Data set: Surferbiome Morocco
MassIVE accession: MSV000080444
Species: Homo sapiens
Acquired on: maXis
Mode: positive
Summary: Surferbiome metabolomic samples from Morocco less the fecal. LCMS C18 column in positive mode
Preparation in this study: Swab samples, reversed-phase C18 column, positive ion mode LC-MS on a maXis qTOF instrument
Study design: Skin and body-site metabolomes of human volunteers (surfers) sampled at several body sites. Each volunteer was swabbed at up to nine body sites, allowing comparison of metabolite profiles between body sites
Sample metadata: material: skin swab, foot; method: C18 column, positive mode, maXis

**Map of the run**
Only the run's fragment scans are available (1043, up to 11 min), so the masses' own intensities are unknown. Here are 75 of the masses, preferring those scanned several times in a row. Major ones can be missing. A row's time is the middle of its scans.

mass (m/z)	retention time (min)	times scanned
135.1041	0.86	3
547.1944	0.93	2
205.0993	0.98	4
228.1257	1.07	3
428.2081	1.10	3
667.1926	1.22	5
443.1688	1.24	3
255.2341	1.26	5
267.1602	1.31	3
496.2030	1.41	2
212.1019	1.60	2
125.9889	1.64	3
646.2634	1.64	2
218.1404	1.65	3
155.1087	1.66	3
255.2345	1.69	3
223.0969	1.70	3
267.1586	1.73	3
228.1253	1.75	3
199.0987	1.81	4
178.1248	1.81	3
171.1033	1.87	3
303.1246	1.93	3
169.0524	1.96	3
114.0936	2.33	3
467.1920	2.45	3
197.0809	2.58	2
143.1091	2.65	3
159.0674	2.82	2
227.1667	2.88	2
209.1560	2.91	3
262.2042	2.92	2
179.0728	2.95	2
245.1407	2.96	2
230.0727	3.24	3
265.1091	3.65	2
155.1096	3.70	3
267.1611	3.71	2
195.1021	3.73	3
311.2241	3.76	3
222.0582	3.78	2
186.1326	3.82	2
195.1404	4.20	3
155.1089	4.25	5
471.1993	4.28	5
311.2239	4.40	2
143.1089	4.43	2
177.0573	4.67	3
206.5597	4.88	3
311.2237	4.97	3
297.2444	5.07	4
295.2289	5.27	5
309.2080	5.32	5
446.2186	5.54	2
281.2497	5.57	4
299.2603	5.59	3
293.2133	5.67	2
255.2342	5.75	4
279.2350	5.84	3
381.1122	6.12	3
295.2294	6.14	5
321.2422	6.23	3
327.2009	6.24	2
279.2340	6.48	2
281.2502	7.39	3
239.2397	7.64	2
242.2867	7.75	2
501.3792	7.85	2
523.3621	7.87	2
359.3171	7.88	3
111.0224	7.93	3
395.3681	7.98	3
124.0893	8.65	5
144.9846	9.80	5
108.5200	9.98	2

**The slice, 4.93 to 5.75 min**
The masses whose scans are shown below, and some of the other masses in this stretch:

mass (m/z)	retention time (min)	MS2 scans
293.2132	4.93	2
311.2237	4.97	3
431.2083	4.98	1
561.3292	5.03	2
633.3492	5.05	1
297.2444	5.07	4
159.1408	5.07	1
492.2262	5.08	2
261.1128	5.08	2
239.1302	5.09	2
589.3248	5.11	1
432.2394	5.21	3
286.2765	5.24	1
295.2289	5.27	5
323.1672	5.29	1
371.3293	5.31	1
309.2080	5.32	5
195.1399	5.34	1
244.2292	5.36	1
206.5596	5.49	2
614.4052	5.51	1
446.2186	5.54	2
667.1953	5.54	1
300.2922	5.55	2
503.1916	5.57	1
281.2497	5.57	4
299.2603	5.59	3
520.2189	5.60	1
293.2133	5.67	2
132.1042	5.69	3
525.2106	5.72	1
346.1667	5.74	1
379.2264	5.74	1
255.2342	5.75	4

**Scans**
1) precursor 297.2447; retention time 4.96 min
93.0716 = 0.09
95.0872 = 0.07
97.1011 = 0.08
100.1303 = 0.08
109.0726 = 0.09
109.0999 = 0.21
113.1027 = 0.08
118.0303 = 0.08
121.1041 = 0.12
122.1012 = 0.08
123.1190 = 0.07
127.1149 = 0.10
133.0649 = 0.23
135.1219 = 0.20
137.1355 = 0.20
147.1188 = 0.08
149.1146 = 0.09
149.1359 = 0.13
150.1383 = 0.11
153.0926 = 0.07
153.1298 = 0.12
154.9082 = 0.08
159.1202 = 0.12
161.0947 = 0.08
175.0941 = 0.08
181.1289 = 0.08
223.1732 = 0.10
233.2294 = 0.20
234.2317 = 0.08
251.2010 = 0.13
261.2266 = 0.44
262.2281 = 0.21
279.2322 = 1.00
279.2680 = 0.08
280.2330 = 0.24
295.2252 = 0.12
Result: Composition C18H33O3+; not identified further.

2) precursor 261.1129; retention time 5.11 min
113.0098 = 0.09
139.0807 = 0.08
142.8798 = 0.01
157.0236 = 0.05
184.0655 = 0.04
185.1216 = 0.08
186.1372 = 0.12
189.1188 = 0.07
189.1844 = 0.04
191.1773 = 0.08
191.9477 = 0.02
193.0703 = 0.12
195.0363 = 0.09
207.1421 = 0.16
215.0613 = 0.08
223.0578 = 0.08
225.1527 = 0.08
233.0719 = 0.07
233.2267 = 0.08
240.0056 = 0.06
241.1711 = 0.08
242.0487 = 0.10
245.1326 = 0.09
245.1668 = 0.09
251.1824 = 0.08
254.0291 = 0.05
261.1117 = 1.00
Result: Ion formula probably C13H18NaO4+. This ion alone may not settle the call.

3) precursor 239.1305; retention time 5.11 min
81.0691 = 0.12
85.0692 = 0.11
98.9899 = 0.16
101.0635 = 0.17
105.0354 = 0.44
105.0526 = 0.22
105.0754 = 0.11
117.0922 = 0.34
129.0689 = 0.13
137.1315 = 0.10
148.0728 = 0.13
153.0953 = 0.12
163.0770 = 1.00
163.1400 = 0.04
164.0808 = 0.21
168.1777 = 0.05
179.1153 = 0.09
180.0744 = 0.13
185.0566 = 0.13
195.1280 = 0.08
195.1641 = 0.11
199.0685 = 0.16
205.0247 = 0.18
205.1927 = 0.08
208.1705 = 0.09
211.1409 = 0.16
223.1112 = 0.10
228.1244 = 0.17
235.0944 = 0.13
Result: Ion formula probably C13H19O4+.

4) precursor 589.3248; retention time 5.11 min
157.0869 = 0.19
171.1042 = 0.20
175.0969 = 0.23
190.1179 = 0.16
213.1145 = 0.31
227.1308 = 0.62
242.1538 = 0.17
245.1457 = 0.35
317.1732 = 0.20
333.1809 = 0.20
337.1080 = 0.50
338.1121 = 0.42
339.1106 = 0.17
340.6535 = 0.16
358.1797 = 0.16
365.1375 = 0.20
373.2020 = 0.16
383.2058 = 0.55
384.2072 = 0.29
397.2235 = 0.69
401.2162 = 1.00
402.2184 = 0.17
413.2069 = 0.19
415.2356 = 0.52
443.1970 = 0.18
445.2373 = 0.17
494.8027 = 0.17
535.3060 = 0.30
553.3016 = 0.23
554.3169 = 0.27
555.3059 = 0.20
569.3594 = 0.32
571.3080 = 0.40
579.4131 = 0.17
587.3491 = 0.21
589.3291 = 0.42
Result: Composition C29H49O12+; not identified further. A better scan would help confirm this.

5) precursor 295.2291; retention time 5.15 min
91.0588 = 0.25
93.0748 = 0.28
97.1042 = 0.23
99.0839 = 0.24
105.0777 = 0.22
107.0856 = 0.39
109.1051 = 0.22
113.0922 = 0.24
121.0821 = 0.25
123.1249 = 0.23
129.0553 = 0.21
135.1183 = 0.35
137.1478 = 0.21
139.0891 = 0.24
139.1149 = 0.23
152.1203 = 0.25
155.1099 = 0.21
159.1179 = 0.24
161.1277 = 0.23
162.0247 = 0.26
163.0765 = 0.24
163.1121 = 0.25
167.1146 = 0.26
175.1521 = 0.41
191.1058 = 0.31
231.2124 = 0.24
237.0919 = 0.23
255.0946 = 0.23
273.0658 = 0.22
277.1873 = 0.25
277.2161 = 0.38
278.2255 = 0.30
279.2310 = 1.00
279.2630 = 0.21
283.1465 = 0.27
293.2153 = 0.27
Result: Ion formula probably C18H31O3+. Much of the strong signal is not assigned to this ion.

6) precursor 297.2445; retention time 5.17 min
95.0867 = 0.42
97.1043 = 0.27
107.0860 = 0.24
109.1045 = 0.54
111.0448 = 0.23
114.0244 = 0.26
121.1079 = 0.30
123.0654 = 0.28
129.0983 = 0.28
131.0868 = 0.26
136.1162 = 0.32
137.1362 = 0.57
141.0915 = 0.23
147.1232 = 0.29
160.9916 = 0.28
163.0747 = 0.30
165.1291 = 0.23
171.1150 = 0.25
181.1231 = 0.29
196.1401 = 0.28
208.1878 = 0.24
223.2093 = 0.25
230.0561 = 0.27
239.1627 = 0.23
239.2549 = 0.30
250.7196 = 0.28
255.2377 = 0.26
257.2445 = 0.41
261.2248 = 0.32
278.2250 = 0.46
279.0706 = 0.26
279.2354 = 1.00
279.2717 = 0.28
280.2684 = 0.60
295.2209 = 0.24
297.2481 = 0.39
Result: Ion formula probably C18H33O3+. Much of the strong signal is not assigned to this ion.

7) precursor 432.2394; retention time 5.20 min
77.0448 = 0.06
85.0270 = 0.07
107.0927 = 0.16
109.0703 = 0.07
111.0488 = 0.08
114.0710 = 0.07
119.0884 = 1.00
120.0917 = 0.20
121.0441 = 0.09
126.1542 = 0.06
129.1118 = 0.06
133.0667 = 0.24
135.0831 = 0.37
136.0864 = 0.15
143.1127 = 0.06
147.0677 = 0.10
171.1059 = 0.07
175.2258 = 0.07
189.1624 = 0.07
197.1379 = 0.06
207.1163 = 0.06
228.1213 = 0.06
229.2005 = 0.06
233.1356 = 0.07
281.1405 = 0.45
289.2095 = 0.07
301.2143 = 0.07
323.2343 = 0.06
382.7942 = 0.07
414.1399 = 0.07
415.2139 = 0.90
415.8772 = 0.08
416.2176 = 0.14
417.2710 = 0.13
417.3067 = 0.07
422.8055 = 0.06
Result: Ion formula probably C24H34NO6+. (p = 0.68).
Peak formulas, by exact mass: 415.2139 = C24H31O6+ (loss of NH3); 281.1405 = C15H21O5+ (loss of C9H13NO); 233.1356 = C18H17+; 147.0677 = C6H11O4+; 135.0831 = C9H11O+; 133.0667 = C9H9O+

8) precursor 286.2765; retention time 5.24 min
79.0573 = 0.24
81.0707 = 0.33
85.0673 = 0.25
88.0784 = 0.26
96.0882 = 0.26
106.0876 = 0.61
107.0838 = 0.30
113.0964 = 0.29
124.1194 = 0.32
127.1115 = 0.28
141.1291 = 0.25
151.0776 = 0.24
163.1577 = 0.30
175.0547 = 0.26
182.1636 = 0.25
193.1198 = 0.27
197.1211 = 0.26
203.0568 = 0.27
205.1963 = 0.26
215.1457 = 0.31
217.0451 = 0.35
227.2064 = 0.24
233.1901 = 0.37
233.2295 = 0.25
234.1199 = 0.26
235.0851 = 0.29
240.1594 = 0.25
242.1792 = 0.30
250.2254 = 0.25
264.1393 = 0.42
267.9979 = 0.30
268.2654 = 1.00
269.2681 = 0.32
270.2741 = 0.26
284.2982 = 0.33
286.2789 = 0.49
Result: Ion formula probably C17H36NO2+. Much of the strong signal is not assigned to this ion.

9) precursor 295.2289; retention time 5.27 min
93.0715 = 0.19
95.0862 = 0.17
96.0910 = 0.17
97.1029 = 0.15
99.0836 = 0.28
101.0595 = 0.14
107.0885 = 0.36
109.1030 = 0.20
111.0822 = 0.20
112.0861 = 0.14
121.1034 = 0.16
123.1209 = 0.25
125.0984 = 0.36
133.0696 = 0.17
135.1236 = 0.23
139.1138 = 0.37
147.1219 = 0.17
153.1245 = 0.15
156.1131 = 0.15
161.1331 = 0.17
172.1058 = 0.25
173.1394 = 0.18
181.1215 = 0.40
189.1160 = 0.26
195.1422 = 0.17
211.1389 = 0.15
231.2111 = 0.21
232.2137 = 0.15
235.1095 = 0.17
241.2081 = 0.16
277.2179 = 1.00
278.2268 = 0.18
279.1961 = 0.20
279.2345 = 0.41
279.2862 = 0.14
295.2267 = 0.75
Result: Composition C18H31O3+; not identified further.

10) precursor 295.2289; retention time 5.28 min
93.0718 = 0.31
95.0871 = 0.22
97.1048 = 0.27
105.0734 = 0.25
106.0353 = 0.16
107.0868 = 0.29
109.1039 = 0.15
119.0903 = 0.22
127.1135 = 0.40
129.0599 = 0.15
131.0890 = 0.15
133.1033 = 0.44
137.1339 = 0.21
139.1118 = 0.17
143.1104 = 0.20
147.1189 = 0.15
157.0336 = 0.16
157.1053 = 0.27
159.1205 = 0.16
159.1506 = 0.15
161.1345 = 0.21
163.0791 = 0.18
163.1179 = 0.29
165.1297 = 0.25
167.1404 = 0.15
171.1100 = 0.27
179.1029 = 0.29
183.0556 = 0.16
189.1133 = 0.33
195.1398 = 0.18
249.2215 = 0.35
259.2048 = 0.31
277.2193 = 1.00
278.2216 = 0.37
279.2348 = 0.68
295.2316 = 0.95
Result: Composition C18H31O3+; not identified further.

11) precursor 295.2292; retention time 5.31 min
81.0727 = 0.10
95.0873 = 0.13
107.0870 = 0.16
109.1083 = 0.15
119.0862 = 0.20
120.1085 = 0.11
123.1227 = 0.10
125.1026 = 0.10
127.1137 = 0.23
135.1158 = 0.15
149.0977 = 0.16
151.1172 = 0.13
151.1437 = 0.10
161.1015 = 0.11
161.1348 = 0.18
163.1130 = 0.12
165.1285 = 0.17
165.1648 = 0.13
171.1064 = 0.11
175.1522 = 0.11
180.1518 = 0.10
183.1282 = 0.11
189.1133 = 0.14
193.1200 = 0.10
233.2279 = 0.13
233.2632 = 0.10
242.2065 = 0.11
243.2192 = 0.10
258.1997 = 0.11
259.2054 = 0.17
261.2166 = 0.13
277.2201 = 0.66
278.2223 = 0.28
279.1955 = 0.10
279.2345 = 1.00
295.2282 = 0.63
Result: Composition C18H31O3+; not identified further. (p = 0.99).
Peak formulas, by exact mass: 295.2282 = precursor; 279.1955 = C17H27O3+ (loss of CH4); 277.2201 = C18H29O2+ (loss of H2O); 259.2054 = C18H27O+ (loss of 2 H2O); 233.2279 = C17H29+ (loss of CH2O3); 165.1648 = C12H21+ (loss of C6H10O3); 165.1285 = C11H17O+ (loss of C7H14O2); 163.1130 = C11H15O+ (loss of C7H16O2); 161.1348 = C12H17+ (loss of C6H14O3); 149.0977 = C10H13O+ (loss of C8H18O2); 127.1137 = C8H15O+ (loss of C10H16O2); 119.0862 = C9H11+ (loss of C9H20O3); 107.0870 = C8H11+ (loss of C10H20O3); 95.0873 = C7H11+

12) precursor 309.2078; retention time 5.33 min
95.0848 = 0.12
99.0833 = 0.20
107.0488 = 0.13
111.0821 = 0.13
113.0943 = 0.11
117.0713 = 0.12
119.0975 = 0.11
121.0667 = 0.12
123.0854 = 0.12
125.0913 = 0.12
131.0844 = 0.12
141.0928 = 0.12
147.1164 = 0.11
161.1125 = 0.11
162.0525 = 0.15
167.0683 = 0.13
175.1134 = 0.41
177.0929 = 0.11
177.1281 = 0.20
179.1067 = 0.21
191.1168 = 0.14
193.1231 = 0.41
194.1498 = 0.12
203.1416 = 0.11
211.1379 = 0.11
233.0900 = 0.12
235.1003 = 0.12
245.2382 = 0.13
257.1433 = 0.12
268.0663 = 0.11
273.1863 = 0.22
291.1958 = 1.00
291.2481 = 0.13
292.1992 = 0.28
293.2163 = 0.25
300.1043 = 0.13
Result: Tentatively the lipid FA 18:4;O2 (C18H28O4, [M+H]+).

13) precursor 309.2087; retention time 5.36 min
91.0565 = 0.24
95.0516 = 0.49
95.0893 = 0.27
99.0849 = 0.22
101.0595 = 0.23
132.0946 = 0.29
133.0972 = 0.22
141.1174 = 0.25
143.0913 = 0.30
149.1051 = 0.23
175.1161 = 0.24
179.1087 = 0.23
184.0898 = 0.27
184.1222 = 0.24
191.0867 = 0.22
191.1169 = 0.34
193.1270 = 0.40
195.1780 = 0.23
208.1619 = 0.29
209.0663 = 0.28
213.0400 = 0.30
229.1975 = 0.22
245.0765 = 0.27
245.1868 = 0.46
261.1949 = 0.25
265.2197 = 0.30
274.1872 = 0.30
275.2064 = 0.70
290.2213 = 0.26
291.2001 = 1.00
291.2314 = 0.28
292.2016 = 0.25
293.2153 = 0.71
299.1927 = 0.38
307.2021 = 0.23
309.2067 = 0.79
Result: Composition C18H29O4+; not identified further. A better scan would help confirm this. Much of the strong signal is not assigned to this ion.

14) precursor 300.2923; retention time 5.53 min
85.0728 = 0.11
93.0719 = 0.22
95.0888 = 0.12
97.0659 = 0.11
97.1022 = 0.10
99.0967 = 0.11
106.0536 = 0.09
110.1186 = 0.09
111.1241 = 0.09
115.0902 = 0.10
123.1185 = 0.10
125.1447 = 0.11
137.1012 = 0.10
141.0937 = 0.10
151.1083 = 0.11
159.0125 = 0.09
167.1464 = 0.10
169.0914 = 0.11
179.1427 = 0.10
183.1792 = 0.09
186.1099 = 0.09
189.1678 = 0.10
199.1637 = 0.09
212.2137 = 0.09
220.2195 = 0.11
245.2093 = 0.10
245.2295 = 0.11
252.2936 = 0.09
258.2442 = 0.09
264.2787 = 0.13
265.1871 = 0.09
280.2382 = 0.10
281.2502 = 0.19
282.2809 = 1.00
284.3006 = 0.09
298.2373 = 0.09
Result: Composition C18H38NO2+; not identified further. (p = 0.95).
Peak formulas, by exact mass: 282.2809 = C18H36NO+ (loss of H2O); 258.2442 = C15H32NO2+ (loss of C3H6); 141.0937 = C8H13O2+; 123.1185 = C9H15+; 97.1022 = C7H13+; 97.0659 = C6H9O+; 93.0719 = C7H9+

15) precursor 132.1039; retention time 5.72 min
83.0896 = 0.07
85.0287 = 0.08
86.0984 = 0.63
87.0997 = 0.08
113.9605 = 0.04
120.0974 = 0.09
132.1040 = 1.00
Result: C6H14NO2+; most likely C6H13NO2 as [M+H]+. No structure assigned. (p = 0.92). Class: Carboxylic acids and derivatives.
Structure candidates for C6H13NO2 [M+H]+, most likely first: 0.21 Isoleucine, CCC(C)C(N)C(=O)O; 0.03 Leucine, CC(C)CC(N)C(=O)O; 0.76 not listed
Peak formulas, by exact mass: 132.1040 = precursor; 86.0984 = C5H12N+ (loss of CH2O2)

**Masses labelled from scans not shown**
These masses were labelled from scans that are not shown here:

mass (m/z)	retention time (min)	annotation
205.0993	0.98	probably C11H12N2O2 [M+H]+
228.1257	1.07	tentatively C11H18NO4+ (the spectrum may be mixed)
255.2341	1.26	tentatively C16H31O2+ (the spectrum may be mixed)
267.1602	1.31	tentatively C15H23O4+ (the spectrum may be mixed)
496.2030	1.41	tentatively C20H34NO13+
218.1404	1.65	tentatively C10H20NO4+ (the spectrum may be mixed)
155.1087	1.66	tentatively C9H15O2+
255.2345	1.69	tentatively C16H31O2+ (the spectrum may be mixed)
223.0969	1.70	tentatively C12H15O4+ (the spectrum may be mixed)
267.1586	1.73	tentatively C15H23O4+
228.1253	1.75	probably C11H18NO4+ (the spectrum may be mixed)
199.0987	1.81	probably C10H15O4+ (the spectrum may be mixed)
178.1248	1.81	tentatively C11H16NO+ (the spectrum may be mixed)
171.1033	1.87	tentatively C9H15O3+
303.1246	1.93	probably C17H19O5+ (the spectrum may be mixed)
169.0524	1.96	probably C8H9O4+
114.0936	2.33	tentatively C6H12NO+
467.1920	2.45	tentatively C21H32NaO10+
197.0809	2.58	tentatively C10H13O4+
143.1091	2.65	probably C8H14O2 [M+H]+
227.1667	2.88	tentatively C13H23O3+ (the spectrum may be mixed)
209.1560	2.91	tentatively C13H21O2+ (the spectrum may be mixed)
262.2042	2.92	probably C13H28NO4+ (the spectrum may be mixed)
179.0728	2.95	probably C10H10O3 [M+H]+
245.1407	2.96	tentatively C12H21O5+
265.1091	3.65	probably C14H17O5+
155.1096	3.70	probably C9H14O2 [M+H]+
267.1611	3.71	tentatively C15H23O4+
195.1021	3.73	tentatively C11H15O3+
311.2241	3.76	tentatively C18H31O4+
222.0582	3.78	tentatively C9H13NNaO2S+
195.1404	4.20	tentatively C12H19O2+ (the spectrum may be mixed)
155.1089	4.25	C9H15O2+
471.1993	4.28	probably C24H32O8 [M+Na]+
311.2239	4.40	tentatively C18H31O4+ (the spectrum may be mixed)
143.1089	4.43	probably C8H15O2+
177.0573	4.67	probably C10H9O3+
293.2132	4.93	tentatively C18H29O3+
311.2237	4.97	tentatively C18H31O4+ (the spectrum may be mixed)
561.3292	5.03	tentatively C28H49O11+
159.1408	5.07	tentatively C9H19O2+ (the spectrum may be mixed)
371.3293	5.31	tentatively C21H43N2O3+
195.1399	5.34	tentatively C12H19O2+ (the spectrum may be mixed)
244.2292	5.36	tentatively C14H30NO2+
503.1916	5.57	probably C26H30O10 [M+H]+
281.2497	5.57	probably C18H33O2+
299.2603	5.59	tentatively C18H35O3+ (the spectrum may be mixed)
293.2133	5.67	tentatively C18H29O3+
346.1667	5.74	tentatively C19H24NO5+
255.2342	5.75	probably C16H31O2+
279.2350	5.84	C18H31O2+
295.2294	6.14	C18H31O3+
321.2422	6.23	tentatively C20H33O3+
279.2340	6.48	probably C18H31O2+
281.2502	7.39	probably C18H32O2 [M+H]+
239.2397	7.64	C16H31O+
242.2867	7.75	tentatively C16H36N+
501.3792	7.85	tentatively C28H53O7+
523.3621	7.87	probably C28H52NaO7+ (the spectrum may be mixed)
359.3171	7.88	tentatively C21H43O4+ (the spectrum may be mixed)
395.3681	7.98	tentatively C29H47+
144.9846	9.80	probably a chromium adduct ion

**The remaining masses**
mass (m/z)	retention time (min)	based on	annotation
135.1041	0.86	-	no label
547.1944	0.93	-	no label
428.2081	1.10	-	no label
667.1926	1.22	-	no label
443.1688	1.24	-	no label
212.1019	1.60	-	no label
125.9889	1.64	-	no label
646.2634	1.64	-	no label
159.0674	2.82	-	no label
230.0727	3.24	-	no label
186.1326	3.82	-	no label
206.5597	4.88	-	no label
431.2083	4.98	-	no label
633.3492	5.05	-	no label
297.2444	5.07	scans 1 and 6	probably C18H33O3+
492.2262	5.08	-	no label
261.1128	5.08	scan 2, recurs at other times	tentatively C13H18NaO4+ (perhaps background, or a peak's tail)
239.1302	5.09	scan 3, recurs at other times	tentatively C13H19O4+ (perhaps background, or a peak's tail)
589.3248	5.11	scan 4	probably C29H49O12+
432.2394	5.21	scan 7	tentatively C24H34NO6+
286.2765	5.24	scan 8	tentatively C17H36NO2+ (the spectrum may be mixed)
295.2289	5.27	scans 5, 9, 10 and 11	tentatively C18H31O3+ (the spectrum may be mixed)
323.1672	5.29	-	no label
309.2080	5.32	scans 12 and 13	tentatively FA 18:4;O2, C18H28O4 [M+H]+
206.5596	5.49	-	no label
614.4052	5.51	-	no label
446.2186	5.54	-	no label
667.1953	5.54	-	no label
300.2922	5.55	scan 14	C18H38NO2+
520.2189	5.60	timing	probably [M+NH4]+ of the molecule that gives 503.1916 (C26H30O10)
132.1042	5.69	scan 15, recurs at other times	probably C6H13NO2 [M+H]+ (perhaps background, or a peak's tail)
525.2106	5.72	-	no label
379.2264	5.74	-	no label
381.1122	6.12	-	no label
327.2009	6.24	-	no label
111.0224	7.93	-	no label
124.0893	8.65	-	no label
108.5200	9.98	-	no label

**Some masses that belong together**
- At 5.57 min, 2 masses probably come from one molecule, C26H30O10: 503.1916 [M+H]+ and 520.2189 [M+NH4]+.